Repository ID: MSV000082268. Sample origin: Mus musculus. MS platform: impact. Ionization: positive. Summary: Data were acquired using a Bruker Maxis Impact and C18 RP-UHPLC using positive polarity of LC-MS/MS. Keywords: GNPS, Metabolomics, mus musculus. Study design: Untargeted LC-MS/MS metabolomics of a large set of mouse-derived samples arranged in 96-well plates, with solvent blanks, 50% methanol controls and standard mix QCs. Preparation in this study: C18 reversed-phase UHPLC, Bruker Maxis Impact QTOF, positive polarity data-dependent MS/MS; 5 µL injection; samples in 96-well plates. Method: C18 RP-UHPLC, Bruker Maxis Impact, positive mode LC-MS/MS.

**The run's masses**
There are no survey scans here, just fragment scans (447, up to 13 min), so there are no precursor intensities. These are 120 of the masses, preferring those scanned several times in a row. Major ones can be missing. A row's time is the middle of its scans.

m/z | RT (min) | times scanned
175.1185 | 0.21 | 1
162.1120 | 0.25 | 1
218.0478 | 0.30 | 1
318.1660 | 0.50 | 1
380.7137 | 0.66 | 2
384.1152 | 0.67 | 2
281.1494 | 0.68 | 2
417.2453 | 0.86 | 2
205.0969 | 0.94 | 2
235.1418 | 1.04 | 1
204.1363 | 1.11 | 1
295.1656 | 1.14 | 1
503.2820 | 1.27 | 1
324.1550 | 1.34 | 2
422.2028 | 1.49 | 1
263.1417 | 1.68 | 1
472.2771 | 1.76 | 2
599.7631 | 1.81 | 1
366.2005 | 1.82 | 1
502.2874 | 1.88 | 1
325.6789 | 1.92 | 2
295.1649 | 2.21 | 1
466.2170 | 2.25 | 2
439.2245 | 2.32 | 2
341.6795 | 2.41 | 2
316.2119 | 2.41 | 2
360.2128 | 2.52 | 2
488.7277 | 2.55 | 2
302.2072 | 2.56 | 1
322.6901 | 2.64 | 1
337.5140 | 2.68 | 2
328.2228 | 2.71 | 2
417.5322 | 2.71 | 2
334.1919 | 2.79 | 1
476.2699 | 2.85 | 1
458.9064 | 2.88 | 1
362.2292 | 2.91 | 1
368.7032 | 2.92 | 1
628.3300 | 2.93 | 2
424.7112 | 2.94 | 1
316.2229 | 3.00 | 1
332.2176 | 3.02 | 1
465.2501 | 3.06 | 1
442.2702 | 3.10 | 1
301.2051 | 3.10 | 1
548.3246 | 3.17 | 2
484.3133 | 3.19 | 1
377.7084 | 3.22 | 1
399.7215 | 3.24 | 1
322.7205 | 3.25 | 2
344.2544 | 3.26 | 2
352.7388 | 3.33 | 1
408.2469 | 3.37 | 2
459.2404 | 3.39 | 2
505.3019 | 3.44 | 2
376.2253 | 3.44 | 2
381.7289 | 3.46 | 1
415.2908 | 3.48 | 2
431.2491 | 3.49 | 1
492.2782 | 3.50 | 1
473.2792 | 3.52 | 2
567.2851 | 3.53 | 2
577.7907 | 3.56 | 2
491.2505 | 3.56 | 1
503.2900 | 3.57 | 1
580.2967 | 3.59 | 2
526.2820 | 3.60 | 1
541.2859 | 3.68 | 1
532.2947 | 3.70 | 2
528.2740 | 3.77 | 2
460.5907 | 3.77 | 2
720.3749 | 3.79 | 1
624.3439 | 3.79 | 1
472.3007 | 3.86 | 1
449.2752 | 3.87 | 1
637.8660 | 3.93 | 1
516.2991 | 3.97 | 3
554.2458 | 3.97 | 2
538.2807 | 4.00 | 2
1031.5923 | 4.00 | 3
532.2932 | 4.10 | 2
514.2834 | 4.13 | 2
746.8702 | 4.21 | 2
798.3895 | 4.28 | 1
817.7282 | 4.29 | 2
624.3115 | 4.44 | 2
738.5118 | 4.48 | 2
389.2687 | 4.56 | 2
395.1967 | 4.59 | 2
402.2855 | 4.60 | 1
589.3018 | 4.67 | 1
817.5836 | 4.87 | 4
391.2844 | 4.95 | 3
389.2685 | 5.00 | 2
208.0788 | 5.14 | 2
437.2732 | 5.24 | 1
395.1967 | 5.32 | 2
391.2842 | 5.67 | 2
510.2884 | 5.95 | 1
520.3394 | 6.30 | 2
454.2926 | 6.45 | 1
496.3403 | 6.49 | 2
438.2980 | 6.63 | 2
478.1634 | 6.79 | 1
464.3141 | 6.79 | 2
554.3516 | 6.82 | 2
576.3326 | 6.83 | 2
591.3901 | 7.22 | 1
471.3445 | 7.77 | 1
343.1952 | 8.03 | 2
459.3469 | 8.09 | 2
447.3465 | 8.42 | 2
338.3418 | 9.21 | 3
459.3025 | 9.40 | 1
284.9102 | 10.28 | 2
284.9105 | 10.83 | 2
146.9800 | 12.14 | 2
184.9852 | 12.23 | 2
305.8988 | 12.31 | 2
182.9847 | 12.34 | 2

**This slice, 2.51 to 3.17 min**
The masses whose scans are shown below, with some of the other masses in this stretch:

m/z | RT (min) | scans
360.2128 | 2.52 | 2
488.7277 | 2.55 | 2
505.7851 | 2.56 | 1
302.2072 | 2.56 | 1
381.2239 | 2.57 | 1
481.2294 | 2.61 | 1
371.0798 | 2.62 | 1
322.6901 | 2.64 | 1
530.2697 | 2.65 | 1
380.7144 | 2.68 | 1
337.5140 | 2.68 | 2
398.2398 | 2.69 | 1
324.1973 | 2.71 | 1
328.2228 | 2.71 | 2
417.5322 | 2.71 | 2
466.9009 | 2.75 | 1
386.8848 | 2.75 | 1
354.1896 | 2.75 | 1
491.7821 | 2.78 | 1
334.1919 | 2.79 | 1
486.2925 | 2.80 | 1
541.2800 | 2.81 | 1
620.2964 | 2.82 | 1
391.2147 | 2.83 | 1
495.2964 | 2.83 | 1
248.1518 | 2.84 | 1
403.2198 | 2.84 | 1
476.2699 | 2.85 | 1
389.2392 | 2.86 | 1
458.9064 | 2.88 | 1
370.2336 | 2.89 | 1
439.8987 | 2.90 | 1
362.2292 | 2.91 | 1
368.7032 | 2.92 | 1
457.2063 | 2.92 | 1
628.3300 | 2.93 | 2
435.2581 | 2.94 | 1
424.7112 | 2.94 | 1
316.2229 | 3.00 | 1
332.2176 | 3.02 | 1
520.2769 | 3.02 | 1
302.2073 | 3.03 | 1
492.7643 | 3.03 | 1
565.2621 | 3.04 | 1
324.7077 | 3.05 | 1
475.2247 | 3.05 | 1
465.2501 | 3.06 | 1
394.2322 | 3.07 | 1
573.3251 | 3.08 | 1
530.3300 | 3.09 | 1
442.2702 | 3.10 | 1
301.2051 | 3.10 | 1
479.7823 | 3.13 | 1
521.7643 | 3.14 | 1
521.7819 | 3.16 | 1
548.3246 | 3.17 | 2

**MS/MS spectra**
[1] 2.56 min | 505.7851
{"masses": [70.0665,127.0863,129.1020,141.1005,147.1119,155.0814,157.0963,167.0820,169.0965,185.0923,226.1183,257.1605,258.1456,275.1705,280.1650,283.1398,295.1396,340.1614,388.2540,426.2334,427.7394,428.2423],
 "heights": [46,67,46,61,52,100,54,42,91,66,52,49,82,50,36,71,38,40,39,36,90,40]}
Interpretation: By mass alone: 155.0814 C7H11N2O2+, 147.1119 C6H15N2O2+, 129.1020 C6H13N2O+, 127.0863 C6H11N2O+.

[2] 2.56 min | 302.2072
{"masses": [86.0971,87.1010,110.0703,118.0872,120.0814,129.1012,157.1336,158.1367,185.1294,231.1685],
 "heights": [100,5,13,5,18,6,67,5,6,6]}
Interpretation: Likely formula C14H27N3O4 ([M+H]+, ion C14H28N3O4+). A better scan would help confirm this. (p = 0.93).
Structure candidates for C14H27N3O4 [M+H]+, most likely first:
- Ala-Ile-Val, CCC(C)C(NC(=O)C(C)N)C(=O)NC(C(=O)O)C(C)C, p=10%
- Ala-Leu-Val, CC(C)CC(NC(=O)C(C)N)C(=O)NC(C(=O)O)C(C)C, p=5%
- not listed, p=85%

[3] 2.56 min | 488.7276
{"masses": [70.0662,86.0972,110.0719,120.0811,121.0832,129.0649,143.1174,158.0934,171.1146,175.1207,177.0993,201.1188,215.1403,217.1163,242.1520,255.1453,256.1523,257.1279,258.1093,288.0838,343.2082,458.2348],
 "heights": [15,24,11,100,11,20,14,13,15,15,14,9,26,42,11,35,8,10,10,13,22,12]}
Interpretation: By mass alone: 129.0649 C5H9N2O2+.

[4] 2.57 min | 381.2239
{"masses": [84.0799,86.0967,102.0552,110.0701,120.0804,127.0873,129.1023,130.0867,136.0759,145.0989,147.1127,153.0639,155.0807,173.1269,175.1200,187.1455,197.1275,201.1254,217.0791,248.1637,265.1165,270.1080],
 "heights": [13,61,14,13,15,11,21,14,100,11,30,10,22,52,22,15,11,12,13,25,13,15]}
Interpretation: By mass alone: 147.1127 C6H15N2O2+, 136.0759 C8H10NO+, 129.1023 C6H13N2O+, 102.0552 C4H8NO2+, 86.0967 C5H12N+. Often a marker: 136.0759 (tyrosine immonium), 86.0967 (leucine or isoleucine immonium); isomers are possible.

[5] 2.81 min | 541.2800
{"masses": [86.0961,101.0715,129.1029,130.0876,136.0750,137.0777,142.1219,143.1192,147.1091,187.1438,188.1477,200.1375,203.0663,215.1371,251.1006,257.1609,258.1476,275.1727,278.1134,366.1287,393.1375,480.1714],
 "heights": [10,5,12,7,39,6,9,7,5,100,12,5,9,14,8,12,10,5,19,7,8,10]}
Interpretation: Tentative composition C24H41N6O6S+. Another ion of the same compound would help confirm this. (p = 0.64)

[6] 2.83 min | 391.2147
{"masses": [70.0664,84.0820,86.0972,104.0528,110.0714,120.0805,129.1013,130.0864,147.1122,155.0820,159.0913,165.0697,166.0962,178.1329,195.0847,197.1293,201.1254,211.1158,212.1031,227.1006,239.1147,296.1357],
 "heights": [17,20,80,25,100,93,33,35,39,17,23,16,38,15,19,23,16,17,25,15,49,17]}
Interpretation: By mass alone: 159.0913 C10H11N2+, 147.1122 C6H15N2O2+, 130.0864 C6H12NO2+. Often a marker: 159.0913 (tryptophan immonium); isomers are possible.

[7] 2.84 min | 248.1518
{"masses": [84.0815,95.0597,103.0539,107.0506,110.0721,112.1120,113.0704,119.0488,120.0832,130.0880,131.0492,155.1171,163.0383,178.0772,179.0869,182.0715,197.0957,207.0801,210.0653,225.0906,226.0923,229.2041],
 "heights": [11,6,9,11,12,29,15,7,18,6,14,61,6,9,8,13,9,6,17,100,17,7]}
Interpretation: By mass alone: 113.0704 C5H9N2O+, 112.1120 C7H14N+, 95.0597 C5H7N2+.

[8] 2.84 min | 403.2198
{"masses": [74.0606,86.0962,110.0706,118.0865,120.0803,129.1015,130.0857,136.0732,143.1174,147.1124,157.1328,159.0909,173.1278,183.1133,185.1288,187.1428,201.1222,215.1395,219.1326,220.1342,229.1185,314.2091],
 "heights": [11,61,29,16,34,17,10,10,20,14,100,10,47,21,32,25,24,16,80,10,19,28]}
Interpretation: By mass alone: 147.1124 C6H15N2O2+, 118.0865 C5H12NO2+, 110.0706 C5H8N3+, 86.0962 C5H12N+, 74.0606 C3H8NO+. Often a marker: 110.0706 (histidine immonium), 86.0962 (leucine or isoleucine immonium); isomers are possible.

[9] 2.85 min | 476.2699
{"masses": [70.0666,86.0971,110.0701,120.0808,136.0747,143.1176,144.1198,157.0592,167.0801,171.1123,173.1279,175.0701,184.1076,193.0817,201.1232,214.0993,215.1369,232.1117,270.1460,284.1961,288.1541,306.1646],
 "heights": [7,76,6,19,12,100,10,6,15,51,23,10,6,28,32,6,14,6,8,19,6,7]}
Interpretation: By mass alone: 143.1176 C7H15N2O+.

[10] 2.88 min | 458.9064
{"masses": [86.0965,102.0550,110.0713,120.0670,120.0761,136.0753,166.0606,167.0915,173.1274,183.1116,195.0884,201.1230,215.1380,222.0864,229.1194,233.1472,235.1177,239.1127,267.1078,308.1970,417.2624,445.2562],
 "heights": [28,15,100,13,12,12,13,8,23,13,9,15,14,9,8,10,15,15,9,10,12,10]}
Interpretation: By mass alone: 136.0753 C8H10NO+, 102.0550 C4H8NO2+, 86.0965 C5H12N+. Often a marker: 86.0965 (leucine or isoleucine immonium); isomers are possible.

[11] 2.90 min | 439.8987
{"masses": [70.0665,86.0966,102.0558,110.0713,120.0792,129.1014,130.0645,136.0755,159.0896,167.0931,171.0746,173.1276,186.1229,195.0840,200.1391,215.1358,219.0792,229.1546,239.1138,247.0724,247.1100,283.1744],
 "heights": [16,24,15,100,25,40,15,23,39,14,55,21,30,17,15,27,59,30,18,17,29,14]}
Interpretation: By mass alone: 136.0755 C8H10NO+, 130.0645 C9H8N+, 86.0966 C5H12N+. Often a marker: 136.0755 (tyrosine immonium), 130.0645 (indole methylene), 86.0966 (leucine or isoleucine immonium); isomers are possible.

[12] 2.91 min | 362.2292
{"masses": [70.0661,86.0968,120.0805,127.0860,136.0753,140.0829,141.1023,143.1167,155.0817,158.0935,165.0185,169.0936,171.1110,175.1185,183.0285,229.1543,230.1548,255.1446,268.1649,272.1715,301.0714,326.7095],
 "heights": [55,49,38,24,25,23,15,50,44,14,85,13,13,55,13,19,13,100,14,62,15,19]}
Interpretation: By mass alone: 141.1023 C7H13N2O+, 136.0753 C8H10NO+, 86.0968 C5H12N+. Often a marker: 136.0753 (tyrosine immonium), 86.0968 (leucine or isoleucine immonium); isomers are possible.

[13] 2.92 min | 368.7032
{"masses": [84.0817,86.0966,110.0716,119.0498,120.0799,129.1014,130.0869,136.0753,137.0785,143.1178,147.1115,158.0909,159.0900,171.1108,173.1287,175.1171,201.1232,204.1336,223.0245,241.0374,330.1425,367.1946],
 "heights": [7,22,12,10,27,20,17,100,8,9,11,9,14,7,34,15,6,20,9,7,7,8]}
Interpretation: By mass alone: 143.1178 C7H15N2O+, 86.0966 C5H12N+. Often a marker: 86.0966 (leucine or isoleucine immonium); isomers are possible.

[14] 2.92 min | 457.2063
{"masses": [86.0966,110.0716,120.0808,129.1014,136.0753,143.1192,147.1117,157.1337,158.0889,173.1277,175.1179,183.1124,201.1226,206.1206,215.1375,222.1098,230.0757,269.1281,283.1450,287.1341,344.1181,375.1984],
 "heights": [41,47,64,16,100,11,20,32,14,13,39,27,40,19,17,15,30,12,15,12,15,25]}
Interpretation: By mass alone: 157.1337 C8H17N2O+, 136.0753 C8H10NO+, 86.0966 C5H12N+. Often a marker: 136.0753 (tyrosine immonium), 86.0966 (leucine or isoleucine immonium); isomers are possible.

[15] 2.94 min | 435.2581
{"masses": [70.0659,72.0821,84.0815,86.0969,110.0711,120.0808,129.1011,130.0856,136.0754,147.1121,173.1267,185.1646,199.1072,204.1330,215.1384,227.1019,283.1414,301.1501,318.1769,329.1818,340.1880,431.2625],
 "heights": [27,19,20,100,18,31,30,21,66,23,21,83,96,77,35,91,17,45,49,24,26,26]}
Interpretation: By mass alone: 147.1121 C6H15N2O2+, 136.0754 C8H10NO+, 110.0711 C5H8N3+, 86.0969 C5H12N+. Often a marker: 136.0754 (tyrosine immonium), 110.0711 (histidine immonium), 86.0969 (leucine or isoleucine immonium); isomers are possible.

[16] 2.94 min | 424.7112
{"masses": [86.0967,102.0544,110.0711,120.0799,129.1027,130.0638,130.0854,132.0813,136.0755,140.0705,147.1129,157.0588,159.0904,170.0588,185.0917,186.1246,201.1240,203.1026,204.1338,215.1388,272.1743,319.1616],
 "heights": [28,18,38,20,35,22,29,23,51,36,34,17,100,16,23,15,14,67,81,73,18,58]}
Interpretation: By mass alone: 140.0705 C7H10NO2+, 136.0755 C8H10NO+, 129.1027 C6H13N2O+, 110.0711 C5H8N3+, 86.0967 C5H12N+. Often a marker: 136.0755 (tyrosine immonium), 110.0711 (histidine immonium), 86.0967 (leucine or isoleucine immonium); isomers are possible.

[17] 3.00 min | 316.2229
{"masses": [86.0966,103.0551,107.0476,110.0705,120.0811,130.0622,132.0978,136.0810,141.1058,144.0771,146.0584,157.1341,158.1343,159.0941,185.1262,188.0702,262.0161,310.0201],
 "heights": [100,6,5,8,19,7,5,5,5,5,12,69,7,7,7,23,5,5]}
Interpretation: Likely formula C15H29N3O4 ([M+H]+, ion C15H30N3O4+). A better scan would help confirm this. (p = 0.93).
Structure candidates for C15H29N3O4 [M+H]+, most likely first:
- Leu-Ala-Leu, CC(C)CC(N)C(=O)NC(C)C(=O)NC(CC(C)C)C(=O)O, p=12%
- not listed, p=88%

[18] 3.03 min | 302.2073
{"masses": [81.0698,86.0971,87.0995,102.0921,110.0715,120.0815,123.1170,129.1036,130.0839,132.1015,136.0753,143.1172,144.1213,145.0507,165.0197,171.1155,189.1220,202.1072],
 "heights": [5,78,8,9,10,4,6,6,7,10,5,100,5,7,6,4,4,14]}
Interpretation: Likely formula C14H27N3O4 ([M+H]+, ion C14H28N3O4+). A better scan would help confirm this. (p = 0.92)

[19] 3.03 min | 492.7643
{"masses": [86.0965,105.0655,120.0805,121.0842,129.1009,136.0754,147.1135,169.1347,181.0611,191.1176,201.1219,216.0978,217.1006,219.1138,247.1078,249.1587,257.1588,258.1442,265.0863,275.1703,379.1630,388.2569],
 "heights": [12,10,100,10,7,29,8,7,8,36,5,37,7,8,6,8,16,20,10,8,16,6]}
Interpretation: By mass alone: 136.0754 C8H10NO+, 105.0655 C3H9N2O2+, 86.0965 C5H12N+. Often a marker: 136.0754 (tyrosine immonium); isomers are possible.

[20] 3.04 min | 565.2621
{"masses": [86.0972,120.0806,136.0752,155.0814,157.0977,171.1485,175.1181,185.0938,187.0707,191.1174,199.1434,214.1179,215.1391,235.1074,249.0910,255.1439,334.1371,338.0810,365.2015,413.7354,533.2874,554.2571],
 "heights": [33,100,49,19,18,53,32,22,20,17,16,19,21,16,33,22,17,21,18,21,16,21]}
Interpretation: By mass alone: 155.0814 C7H11N2O2+.

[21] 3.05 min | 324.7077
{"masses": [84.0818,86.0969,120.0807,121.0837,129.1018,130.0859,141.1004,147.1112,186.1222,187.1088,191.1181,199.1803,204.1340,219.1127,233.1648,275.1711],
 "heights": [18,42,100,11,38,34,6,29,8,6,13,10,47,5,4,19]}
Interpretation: By mass alone: 86.0969 C5H12N+. Often a marker: 86.0969 (leucine or isoleucine immonium); isomers are possible.

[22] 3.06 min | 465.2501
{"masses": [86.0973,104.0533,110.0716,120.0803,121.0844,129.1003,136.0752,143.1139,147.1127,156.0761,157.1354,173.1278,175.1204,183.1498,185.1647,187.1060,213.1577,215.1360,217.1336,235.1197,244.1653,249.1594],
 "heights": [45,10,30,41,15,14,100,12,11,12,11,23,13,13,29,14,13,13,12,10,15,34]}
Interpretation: By mass alone: 156.0761 C6H10N3O2+, 147.1127 C6H15N2O2+.

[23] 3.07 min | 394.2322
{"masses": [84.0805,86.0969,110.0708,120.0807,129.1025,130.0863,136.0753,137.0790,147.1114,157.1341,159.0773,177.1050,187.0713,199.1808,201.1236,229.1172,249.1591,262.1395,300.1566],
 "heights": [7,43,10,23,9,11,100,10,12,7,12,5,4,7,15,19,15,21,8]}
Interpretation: Likely formula C20H31N3O5 ([M+H]+, ion C20H32N3O5+). A better scan would help confirm this. (p = 0.82).
Structure candidates for C20H31N3O5 [M+H]+, most likely first:
- Tyr-Val-Leu, CC(C)CC(NC(=O)C(NC(=O)C(N)Cc1ccc(O)cc1)C(C)C)C(=O)O, p=9%
- Tyr-Val-Ile, CCC(C)C(NC(=O)C(NC(=O)C(N)Cc1ccc(O)cc1)C(C)C)C(=O)O, p=5%
- Tyr-Leu-Val, CC(C)CC(NC(=O)C(N)Cc1ccc(O)cc1)C(=O)NC(C(=O)O)C(C)C, p=3%
- not listed, p=83%

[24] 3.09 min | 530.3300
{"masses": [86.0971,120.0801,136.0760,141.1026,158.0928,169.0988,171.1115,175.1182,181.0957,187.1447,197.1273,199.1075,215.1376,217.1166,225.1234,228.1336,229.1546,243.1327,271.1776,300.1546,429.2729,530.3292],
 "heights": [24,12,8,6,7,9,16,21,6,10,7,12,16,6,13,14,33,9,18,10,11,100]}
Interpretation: Tentative composition C23H44N7O7+. A better scan would help confirm this. (p = 0.71)

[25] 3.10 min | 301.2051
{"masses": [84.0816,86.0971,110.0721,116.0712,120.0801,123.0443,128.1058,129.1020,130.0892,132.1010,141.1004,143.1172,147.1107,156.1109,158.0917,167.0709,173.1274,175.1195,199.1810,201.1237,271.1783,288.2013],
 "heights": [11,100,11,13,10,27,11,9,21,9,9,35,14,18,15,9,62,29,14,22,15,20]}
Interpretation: By mass alone: 129.1020 C6H13N2O+, 86.0971 C5H12N+. Often a marker: 86.0971 (leucine or isoleucine immonium); isomers are possible.

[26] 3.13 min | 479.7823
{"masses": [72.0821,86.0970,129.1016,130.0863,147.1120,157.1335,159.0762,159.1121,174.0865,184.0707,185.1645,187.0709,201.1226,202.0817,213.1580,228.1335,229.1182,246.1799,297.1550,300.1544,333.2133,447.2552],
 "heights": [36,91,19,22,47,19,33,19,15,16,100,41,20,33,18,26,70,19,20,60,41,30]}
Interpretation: By mass alone: 159.0762 C6H11N2O3+, 157.1335 C8H17N2O+, 147.1120 C6H15N2O2+, 130.0863 C6H12NO2+, 86.0970 C5H12N+.

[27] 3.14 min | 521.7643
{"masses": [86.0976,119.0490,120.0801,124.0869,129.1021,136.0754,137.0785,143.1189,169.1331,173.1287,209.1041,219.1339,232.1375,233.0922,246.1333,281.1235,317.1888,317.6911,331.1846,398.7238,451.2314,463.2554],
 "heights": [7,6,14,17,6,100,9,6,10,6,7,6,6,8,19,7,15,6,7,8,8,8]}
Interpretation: By mass alone: 136.0754 C8H10NO+, 129.1021 C6H13N2O+. Often a marker: 136.0754 (tyrosine immonium); isomers are possible.

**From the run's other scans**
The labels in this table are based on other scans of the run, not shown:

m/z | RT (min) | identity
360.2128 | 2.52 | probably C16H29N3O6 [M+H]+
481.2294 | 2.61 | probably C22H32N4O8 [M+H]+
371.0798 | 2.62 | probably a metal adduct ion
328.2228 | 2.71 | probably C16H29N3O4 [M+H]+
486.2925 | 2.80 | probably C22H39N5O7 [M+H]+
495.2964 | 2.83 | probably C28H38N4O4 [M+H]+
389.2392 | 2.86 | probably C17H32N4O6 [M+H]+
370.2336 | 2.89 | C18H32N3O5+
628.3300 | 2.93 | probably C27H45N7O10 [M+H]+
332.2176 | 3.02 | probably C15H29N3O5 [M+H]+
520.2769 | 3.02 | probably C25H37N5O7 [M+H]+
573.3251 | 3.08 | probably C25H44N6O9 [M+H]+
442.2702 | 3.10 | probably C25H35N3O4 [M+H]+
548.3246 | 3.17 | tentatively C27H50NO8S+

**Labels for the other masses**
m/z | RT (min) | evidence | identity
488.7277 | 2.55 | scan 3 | unassigned
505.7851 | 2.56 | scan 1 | unassigned
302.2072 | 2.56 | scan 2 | probably C14H27N3O4 [M+H]+
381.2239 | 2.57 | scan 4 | unassigned
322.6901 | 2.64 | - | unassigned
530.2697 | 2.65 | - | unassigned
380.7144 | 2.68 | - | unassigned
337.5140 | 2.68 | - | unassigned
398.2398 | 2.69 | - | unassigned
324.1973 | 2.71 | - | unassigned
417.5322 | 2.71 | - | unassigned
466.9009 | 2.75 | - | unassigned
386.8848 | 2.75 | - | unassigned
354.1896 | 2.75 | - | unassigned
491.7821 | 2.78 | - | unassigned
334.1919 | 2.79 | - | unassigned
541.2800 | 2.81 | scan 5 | tentatively C24H41N6O6S+
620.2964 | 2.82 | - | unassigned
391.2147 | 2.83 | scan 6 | unassigned
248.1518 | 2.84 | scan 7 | unassigned
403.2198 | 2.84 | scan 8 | unassigned
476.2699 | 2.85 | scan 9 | unassigned
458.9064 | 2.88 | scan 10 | unassigned
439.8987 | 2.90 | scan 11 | unassigned
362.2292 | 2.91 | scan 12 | unassigned
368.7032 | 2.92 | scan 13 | unassigned
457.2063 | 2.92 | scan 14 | unassigned
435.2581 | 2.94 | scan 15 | unassigned
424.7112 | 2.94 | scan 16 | unassigned
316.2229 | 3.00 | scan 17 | probably C15H29N3O4 [M+H]+
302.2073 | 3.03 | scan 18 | probably C14H27N3O4 [M+H]+
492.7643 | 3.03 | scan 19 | unassigned
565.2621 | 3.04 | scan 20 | unassigned
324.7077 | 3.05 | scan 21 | unassigned
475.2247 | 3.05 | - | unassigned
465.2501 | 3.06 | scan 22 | unassigned
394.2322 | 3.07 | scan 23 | probably C20H31N3O5 [M+H]+
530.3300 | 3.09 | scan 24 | tentatively C23H44N7O7+
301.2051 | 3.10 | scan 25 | unassigned
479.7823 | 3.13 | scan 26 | unassigned
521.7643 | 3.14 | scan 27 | unassigned
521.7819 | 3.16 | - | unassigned